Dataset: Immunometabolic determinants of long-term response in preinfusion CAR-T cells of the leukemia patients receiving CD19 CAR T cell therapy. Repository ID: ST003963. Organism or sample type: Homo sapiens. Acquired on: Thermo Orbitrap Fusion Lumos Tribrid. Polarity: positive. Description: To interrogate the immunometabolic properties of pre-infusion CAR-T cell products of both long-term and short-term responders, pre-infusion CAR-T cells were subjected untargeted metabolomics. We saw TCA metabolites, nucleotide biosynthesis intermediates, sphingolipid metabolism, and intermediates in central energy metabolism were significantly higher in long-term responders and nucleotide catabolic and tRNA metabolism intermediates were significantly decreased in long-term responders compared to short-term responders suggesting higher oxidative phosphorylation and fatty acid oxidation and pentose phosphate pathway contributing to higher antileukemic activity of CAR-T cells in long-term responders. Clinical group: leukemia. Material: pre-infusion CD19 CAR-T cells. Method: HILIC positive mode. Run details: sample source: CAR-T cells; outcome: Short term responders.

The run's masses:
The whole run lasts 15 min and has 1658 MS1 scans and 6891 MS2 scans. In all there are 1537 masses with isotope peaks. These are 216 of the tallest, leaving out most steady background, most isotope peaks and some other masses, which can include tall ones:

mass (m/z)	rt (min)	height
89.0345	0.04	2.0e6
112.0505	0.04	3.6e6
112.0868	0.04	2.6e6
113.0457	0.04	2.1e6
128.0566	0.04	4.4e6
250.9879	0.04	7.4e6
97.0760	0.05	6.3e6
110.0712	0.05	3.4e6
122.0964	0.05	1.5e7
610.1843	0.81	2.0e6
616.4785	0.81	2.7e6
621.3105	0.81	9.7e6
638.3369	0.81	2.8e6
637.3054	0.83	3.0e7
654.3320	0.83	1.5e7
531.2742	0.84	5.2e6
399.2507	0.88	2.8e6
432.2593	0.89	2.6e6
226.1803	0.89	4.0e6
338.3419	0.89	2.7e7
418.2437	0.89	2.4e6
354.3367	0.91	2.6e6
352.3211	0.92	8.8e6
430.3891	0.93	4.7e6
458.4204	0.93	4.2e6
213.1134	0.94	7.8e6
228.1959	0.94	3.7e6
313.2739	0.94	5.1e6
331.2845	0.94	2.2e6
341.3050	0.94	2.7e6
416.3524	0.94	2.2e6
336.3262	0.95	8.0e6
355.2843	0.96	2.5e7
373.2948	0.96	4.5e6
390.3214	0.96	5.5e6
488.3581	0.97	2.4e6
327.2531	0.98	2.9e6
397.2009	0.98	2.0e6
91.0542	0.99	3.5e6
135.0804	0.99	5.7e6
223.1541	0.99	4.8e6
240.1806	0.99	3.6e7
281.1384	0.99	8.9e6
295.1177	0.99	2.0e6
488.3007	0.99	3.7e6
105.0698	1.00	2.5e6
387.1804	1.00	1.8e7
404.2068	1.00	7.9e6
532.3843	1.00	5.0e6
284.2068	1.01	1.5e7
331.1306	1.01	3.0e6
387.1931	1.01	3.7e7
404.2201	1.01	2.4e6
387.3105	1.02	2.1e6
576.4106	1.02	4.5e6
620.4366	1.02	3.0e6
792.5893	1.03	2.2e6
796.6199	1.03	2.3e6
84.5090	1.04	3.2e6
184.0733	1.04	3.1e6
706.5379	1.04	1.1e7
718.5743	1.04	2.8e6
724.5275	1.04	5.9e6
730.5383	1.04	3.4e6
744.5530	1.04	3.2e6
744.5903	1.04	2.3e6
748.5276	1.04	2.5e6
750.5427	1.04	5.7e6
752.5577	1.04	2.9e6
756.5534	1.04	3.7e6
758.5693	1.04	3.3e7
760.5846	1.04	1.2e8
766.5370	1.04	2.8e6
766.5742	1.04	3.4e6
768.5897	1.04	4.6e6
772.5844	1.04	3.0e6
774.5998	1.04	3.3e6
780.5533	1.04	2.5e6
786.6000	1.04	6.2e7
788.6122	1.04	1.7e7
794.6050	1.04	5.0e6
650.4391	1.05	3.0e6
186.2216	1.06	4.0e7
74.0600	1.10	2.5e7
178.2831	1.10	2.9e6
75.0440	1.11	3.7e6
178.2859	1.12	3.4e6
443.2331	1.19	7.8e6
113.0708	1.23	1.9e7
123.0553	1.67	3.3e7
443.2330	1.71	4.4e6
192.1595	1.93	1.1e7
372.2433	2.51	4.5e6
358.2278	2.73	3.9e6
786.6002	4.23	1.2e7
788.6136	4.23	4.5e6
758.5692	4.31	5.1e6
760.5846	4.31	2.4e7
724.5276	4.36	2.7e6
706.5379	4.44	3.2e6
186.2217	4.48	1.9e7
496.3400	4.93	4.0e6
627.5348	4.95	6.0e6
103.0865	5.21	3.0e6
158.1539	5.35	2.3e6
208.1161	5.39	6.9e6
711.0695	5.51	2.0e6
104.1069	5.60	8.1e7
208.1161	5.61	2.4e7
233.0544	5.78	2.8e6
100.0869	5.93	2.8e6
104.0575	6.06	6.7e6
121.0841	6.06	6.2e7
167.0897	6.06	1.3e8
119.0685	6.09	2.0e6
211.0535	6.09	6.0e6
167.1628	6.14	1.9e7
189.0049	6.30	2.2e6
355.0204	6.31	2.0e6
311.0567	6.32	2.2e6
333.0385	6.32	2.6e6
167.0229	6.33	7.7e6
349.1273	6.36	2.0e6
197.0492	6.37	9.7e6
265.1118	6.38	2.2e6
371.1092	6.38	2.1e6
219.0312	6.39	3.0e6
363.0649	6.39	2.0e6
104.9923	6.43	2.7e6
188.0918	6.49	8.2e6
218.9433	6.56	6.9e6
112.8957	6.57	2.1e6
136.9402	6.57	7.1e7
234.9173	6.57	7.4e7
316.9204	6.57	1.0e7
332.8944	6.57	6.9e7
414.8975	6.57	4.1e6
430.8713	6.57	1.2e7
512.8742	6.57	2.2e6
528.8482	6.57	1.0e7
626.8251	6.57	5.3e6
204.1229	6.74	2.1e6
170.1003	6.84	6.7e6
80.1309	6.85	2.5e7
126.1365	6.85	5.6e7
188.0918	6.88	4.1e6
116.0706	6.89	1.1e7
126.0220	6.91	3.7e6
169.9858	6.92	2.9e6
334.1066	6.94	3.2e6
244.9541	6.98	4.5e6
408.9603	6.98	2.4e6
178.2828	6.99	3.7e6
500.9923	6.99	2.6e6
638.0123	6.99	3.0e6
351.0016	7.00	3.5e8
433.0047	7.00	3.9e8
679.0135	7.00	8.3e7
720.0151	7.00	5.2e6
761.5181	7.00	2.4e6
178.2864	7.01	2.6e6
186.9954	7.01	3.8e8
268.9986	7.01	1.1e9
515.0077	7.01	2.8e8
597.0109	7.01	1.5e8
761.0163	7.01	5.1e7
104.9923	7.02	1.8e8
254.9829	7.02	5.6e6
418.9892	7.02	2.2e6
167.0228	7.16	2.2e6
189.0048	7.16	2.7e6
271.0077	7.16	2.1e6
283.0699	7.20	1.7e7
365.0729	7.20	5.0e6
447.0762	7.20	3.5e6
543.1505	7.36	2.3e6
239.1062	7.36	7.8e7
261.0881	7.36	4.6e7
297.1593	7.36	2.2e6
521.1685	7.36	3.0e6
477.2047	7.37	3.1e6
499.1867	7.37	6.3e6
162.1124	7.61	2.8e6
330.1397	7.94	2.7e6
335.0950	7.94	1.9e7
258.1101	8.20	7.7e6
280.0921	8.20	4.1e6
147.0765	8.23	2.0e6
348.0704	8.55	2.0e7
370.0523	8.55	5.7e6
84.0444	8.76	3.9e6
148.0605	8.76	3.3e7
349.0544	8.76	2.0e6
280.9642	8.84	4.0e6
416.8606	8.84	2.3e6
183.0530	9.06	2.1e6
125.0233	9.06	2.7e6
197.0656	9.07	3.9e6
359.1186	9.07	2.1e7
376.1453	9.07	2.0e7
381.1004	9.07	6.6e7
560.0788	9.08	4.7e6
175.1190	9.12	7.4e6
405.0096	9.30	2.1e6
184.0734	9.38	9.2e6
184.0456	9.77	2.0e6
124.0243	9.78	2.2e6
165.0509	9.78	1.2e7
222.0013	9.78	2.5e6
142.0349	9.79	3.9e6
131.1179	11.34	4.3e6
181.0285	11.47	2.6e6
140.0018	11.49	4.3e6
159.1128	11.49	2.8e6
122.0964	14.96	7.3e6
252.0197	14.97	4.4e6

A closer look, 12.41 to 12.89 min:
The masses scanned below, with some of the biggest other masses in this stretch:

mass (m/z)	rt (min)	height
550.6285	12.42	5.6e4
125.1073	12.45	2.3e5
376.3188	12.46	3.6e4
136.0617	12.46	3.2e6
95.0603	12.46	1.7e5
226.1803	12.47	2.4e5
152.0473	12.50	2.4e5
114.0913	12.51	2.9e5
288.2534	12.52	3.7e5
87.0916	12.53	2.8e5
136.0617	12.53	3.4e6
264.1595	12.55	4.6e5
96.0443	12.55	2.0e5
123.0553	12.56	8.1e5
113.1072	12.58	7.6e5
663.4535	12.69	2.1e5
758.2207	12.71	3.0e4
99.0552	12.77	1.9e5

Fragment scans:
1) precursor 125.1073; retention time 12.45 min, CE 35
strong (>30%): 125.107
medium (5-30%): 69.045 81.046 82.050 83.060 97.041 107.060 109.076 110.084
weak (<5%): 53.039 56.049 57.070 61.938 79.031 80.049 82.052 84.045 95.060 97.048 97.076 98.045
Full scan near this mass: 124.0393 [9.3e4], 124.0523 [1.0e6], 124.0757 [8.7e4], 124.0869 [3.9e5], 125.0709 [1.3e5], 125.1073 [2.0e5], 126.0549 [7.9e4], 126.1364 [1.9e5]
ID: Composition C7H13N2+; not identified further.
Peak assignments:
  125.107: C7H13N2+ (precursor)
  109.076: C6H9N2+ (loss of CH4)
  97.076: C5H9N2+ (loss of C2H4)
  95.060: C5H7N2+ (loss of C2H6)
  83.060: C4H7N2+ (loss of C3H6)
  80.049: C5H6N+ (loss of C2H7N)
  69.045: C3H5N2+ (loss of C4H8)
  57.070: C4H9+ (loss of C3H4N2)
  56.049: C3H6N+ (loss of C4H7N)
  53.039: C4H5+ (loss of C3H8N2)

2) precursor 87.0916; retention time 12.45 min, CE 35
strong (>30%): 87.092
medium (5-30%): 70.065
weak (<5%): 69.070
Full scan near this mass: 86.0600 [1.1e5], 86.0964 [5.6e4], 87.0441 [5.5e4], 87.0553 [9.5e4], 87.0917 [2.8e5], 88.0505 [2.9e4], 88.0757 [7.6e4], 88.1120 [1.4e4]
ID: Composition C4H11N2+; not identified further.
Peak assignments:
  87.092: C4H11N2+ (precursor)
  70.065: C4H8N+ (loss of NH3)

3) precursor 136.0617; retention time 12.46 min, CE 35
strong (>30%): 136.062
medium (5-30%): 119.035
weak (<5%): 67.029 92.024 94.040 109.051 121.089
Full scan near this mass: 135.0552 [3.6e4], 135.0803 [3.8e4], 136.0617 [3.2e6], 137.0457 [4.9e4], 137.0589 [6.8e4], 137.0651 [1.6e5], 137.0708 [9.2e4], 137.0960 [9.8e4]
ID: [M+H]+ of Adenine (C5H5N5); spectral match. Nc1ncnc2[nH]cnc12. Compound class: Organoheterocyclic compounds / Imidazopyrimidines.
Peak assignments:
  136.062: C5H6N5+ (precursor)
  119.035: C5H3N4+ (loss of NH3)
  109.051: C4H5N4+ (loss of HCN)
  94.040: C4H4N3+ (loss of CH2N2)
  92.024: C4H2N3+ (loss of CH4N2)
  67.029: C3H3N2+ (loss of C2H3N3)

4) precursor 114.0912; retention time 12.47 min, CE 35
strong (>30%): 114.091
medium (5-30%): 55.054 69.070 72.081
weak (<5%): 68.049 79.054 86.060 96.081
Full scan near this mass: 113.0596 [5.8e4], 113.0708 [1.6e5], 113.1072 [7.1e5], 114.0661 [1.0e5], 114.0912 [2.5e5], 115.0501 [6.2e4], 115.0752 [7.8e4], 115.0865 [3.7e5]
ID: Composition C6H12NO+; not identified further.
Peak assignments:
  114.091: C6H12NO+ (precursor)
  96.081: C6H10N+ (loss of H2O)
  86.060: C4H8NO+ (loss of C2H4)
  79.054: C6H7+ (loss of H2O + NH3)
  72.081: C4H10N+ (loss of C2H2O)
  69.070: C5H9+ (loss of CH3NO)
  68.049: C4H6N+ (loss of C2H6O)
  55.054: C4H7+ (loss of C2H5NO)

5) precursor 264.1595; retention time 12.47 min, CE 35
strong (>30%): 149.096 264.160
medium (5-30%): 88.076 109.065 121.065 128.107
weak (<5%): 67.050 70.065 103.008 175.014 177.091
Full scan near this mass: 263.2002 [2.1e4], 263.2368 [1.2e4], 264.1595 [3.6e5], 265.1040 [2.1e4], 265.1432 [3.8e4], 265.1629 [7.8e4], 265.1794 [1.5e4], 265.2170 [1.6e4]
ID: Composition C15H22NO3+; not identified further.
Peak assignments:
  264.160: C15H22NO3+ (precursor)
  149.096: C10H13O+ (loss of C5H9NO2)
  128.107: C7H14NO+ (loss of C8H8O2)
  121.065: C8H9O+ (loss of C7H13NO2)
  109.065: C7H9O+ (loss of C8H13NO2)
  88.076: C4H10NO+ (loss of C11H12O2)

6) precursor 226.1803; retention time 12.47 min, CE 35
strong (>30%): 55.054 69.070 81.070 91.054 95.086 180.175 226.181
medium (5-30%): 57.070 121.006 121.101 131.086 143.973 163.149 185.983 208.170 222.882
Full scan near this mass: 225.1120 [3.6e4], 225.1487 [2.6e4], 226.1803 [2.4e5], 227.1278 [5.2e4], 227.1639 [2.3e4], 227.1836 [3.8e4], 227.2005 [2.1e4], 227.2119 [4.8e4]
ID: Composition C13H24NO2+; not identified further.
Peak assignments:
  226.181: C13H24NO2+ (precursor)
  208.170: C13H22NO+ (loss of H2O)
  180.175: C12H22N+ (loss of CH2O2)
  163.149: C12H19+ (loss of CH5NO2)
  131.086: C10H11+
  121.101: C9H13+ (loss of C4H11NO2)
  95.086: C7H11+ (loss of C6H13NO2)
  91.054: C7H7+
  81.070: C6H9+ (loss of C7H15NO2)
  69.070: C5H9+ (loss of C8H15NO2)
  57.070: C4H9+ (loss of C9H15NO2)
  55.054: C4H7+ (loss of C9H17NO2)

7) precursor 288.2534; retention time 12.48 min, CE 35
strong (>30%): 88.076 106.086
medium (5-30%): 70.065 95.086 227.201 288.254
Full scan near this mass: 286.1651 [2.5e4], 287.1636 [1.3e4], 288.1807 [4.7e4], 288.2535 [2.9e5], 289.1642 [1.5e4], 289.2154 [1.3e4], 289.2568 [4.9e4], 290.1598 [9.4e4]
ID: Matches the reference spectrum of Lauryl diethanolamide. Formula C16H33NO3, ion [M+H]+, structure CCCCCCCCCCCC(=O)N(CCO)CCO. Branching and double-bond position are not determined by this spectrum. (Lipids and lipid-like molecules / Fatty Acyls).
Peak assignments:
  288.254: C16H34NO3+ (precursor)
  227.201: C14H27O2+ (loss of C2H7NO)
  106.086: C4H12NO2+ (loss of C12H22O)
  95.086: C7H11+
  88.076: C4H10NO+
  70.065: C4H8N+

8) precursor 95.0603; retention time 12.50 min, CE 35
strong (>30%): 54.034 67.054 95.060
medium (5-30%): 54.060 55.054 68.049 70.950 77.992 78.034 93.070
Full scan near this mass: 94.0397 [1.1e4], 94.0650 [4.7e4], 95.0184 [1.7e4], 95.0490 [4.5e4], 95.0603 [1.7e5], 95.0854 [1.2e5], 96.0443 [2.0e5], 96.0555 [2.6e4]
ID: Composition C5H7N2+; not identified further. Possibly formed in the source.
Peak assignments:
  95.060: C5H7N2+ (precursor)
  78.034: C5H4N+ (loss of NH3)
  68.049: C4H6N+ (loss of HCN)
  55.054: C4H7+ (loss of CN2)
  54.034: C3H4N+ (loss of C2H3N)

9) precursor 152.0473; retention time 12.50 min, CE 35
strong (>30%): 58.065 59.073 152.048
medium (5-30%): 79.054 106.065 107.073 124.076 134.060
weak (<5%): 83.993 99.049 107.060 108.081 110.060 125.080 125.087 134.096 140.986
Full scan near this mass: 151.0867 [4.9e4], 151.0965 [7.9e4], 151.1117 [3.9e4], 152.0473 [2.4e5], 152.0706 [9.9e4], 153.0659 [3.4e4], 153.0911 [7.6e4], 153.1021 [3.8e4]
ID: Composition C6H11KNO+; not identified further. Another ion of the same compound would help confirm this.
Peak assignments:
  152.048: C6H11KNO+ (precursor)
  79.054: C6H7+
  58.065: C3H8N+ (loss of C3H3KO)

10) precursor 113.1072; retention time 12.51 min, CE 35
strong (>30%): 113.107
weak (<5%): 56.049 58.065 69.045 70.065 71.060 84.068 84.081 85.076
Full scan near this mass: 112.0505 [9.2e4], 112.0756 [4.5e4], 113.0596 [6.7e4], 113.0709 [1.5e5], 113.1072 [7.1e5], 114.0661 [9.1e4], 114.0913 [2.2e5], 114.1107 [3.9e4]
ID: Neutral formula C6H12N2 ([M+H]+); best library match 1,4-Diazabicyclo[2.2.2]octane, SMILES C1CN2CCN1CC2. A positional isomer or stereoisomer could give the same spectrum.
Peak assignments:
  113.107: C6H13N2+ (precursor)
  84.081: C5H10N+ (loss of CH3N)
  70.065: C4H8N+ (loss of C2H5N)
  58.065: C3H8N+ (loss of C3H5N)
  56.049: C3H6N+ (loss of C3H7N)

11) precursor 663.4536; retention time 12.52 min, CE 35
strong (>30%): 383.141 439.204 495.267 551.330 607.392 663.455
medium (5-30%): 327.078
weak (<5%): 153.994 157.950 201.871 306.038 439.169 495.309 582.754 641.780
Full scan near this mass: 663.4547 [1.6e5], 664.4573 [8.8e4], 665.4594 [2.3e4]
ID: C42H63O4P, seen as [M+H]+. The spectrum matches Tris(2,4-di-tert-butylphenyl)phosphate, CC(C)(C)c1ccc(OP(=O)(Oc2ccc(C(C)(C)C)cc2C(C)(C)C)Oc2ccc(C(C)(C)C)cc2C(C)(C)C)c(C(C)(C)C)c1 (MSI level 2). No standard was run, so an isomer is possible.
Peak assignments:
  663.455: C42H64O4P+ (precursor)
  607.392: C38H56O4P+ (loss of C4H8)
  551.330: C34H48O4P+ (loss of C8H16)
  495.267: C30H40O4P+ (loss of C12H24)
  439.204: C26H32O4P+
  383.141: C22H24O4P+

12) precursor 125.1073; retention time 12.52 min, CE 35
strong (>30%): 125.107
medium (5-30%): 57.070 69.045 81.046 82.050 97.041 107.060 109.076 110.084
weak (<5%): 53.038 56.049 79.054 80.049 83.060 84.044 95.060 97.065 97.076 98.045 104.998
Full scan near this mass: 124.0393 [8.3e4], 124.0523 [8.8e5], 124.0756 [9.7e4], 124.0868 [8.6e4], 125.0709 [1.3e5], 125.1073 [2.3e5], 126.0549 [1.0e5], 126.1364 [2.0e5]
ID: Composition C7H13N2+; not identified further.
Peak assignments:
  125.107: C7H13N2+ (precursor)
  109.076: C6H9N2+ (loss of CH4)
  97.076: C5H9N2+ (loss of C2H4)
  95.060: C5H7N2+ (loss of C2H6)
  83.060: C4H7N2+ (loss of C3H6)
  80.049: C5H6N+ (loss of C2H7N)
  79.054: C6H7+ (loss of CH6N2)
  69.045: C3H5N2+ (loss of C4H8)
  57.070: C4H9+ (loss of C3H4N2)
  56.049: C3H6N+ (loss of C4H7N)
  53.038: C4H5+ (loss of C3H8N2)

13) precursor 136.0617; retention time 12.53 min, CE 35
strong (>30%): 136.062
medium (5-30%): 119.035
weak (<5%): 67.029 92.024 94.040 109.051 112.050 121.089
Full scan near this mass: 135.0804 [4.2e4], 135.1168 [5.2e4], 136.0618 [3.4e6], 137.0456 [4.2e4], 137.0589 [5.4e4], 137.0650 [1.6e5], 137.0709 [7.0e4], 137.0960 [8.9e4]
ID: Putatively Adenine (C5H5N5, [M+H]+): Nc1ncnc2[nH]cnc12 Stereochemistry is not determined.
Peak assignments:
  136.062: C5H6N5+ (precursor)
  119.035: C5H3N4+ (loss of NH3)
  109.051: C4H5N4+ (loss of HCN)
  94.040: C4H4N3+ (loss of CH2N2)
  92.024: C4H2N3+ (loss of CH4N2)
  67.029: C3H3N2+ (loss of C2H3N3)

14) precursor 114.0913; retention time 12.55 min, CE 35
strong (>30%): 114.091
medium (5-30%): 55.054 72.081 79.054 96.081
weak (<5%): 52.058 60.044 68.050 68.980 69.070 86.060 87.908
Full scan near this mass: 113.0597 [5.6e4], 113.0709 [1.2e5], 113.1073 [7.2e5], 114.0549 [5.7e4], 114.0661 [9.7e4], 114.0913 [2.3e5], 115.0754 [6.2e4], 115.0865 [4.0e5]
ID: Composition C6H12NO+; not identified further.
Peak assignments:
  114.091: C6H12NO+ (precursor)
  96.081: C6H10N+ (loss of H2O)
  86.060: C4H8NO+ (loss of C2H4)
  79.054: C6H7+ (loss of H2O + NH3)
  72.081: C4H10N+ (loss of C2H2O)
  69.070: C5H9+ (loss of CH3NO)
  68.050: C4H6N+ (loss of C2H6O)
  60.044: C2H6NO+ (loss of C4H6)
  55.054: C4H7+ (loss of C2H5NO)

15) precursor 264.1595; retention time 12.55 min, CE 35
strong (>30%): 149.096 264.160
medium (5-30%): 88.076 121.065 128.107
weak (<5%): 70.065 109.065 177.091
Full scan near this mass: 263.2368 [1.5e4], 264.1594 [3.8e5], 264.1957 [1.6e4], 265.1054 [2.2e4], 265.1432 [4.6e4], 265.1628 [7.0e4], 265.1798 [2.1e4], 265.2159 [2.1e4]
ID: Composition C15H22NO3+; not identified further. Likely class: Organooxygen compounds.
Peak assignments:
  264.160: C15H22NO3+ (precursor)
  149.096: C10H13O+ (loss of C5H9NO2)
  128.107: C7H14NO+ (loss of C8H8O2)
  121.065: C8H9O+ (loss of C7H13NO2)
  109.065: C7H9O+ (loss of C8H13NO2)
  88.076: C4H10NO+ (loss of C11H12O2)

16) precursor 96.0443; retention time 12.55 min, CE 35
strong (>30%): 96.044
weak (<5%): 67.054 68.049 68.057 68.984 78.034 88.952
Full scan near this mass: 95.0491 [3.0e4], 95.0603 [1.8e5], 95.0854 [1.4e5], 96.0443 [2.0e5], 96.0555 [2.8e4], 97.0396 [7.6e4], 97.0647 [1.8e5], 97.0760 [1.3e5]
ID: Composition C5H6NO+; not identified further. Possibly formed in the source.
Peak assignments:
  96.044: C5H6NO+ (precursor)
  78.034: C5H4N+ (loss of H2O)
  68.049: C4H6N+ (loss of CO)

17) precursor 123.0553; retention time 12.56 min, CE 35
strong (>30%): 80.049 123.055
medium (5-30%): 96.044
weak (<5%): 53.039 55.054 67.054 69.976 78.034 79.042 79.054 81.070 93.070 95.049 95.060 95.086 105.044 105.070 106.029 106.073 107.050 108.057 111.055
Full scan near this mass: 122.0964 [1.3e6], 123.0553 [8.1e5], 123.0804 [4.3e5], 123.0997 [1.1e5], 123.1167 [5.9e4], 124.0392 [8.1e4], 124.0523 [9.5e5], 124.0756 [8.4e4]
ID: Level 3: C6H6N2O | [M+H]+ | Nicotinamide or isomer | NC(=O)c1cccnc1 Ambiguous: Isonicotinamide (NC(=O)c1ccncc1) fits too.
Peak assignments:
  123.055: C6H7N2O+ (precursor)
  106.029: C6H4NO+ (loss of NH3)
  105.044: C6H5N2+ (loss of H2O)
  96.044: C5H6NO+ (loss of HCN)
  80.049: C5H6N+ (loss of HNCO)
  78.034: C5H4N+ (loss of CH3NO)
  53.039: C4H5+ (loss of C2H2N2O)

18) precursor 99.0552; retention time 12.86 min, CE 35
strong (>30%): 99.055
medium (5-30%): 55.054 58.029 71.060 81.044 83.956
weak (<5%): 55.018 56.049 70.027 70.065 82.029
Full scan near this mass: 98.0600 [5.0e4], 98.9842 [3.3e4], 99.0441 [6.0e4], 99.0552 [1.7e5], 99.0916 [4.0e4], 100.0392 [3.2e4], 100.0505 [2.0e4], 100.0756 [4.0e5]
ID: Composition C4H7N2O+; not identified further. A better scan would help confirm this.
Peak assignments:
  99.055: C4H7N2O+ (precursor)
  82.029: C4H4NO+ (loss of NH3)
  81.044: C4H5N2+ (loss of H2O)
  71.060: C3H7N2+ (loss of CO)
  58.029: C2H4NO+ (loss of C2H3N)
  56.049: C3H6N+ (loss of HNCO)
  55.018: C3H3O+ (loss of CH4N2)

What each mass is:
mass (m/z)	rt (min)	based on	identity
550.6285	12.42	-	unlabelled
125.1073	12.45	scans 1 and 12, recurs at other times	C7H13N2+ (perhaps background, or a peak's tail)
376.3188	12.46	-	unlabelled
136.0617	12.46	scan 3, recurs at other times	putatively Adenine, C5H5N5 [M+H]+ (perhaps background, or a peak's tail)
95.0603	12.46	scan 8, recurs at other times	C5H7N2+ (perhaps background, or a peak's tail)
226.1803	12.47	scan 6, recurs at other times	C13H24NO2+ (perhaps background, or a peak's tail)
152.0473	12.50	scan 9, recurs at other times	probably C6H11KNO+ (perhaps background, or a peak's tail)
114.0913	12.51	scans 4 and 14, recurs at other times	C6H12NO+ (perhaps background, or a peak's tail)
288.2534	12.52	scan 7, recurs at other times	putatively Lauryl diethanolamide or an isomer, C16H33NO3 [M+H]+, usually a lab contaminant (perhaps background, or a peak's tail)
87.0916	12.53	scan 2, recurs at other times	C4H11N2+ (perhaps background, or a peak's tail)
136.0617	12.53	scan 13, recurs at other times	putatively Adenine, C5H5N5 [M+H]+ (perhaps background, or a peak's tail)
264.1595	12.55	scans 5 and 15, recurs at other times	C15H22NO3+ (perhaps background, or a peak's tail)
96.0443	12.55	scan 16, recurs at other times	C5H6NO+ (perhaps background, or a peak's tail)
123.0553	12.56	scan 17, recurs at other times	tentatively Nicotinamide or an isomer, C6H6N2O [M+H]+ (perhaps background, or a peak's tail)
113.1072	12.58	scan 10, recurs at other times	putatively 1,4-Diazabicyclo[2.2.2]octane, C6H12N2 [M+H]+, usually a lab contaminant (perhaps background, or a peak's tail)
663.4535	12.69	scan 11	putatively Tris(2,4-di-tert-butylphenyl)phosphate, C42H63O4P [M+H]+, usually a lab contaminant
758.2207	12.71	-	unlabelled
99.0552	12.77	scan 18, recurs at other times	probably C4H7N2O+ (perhaps background, or a peak's tail)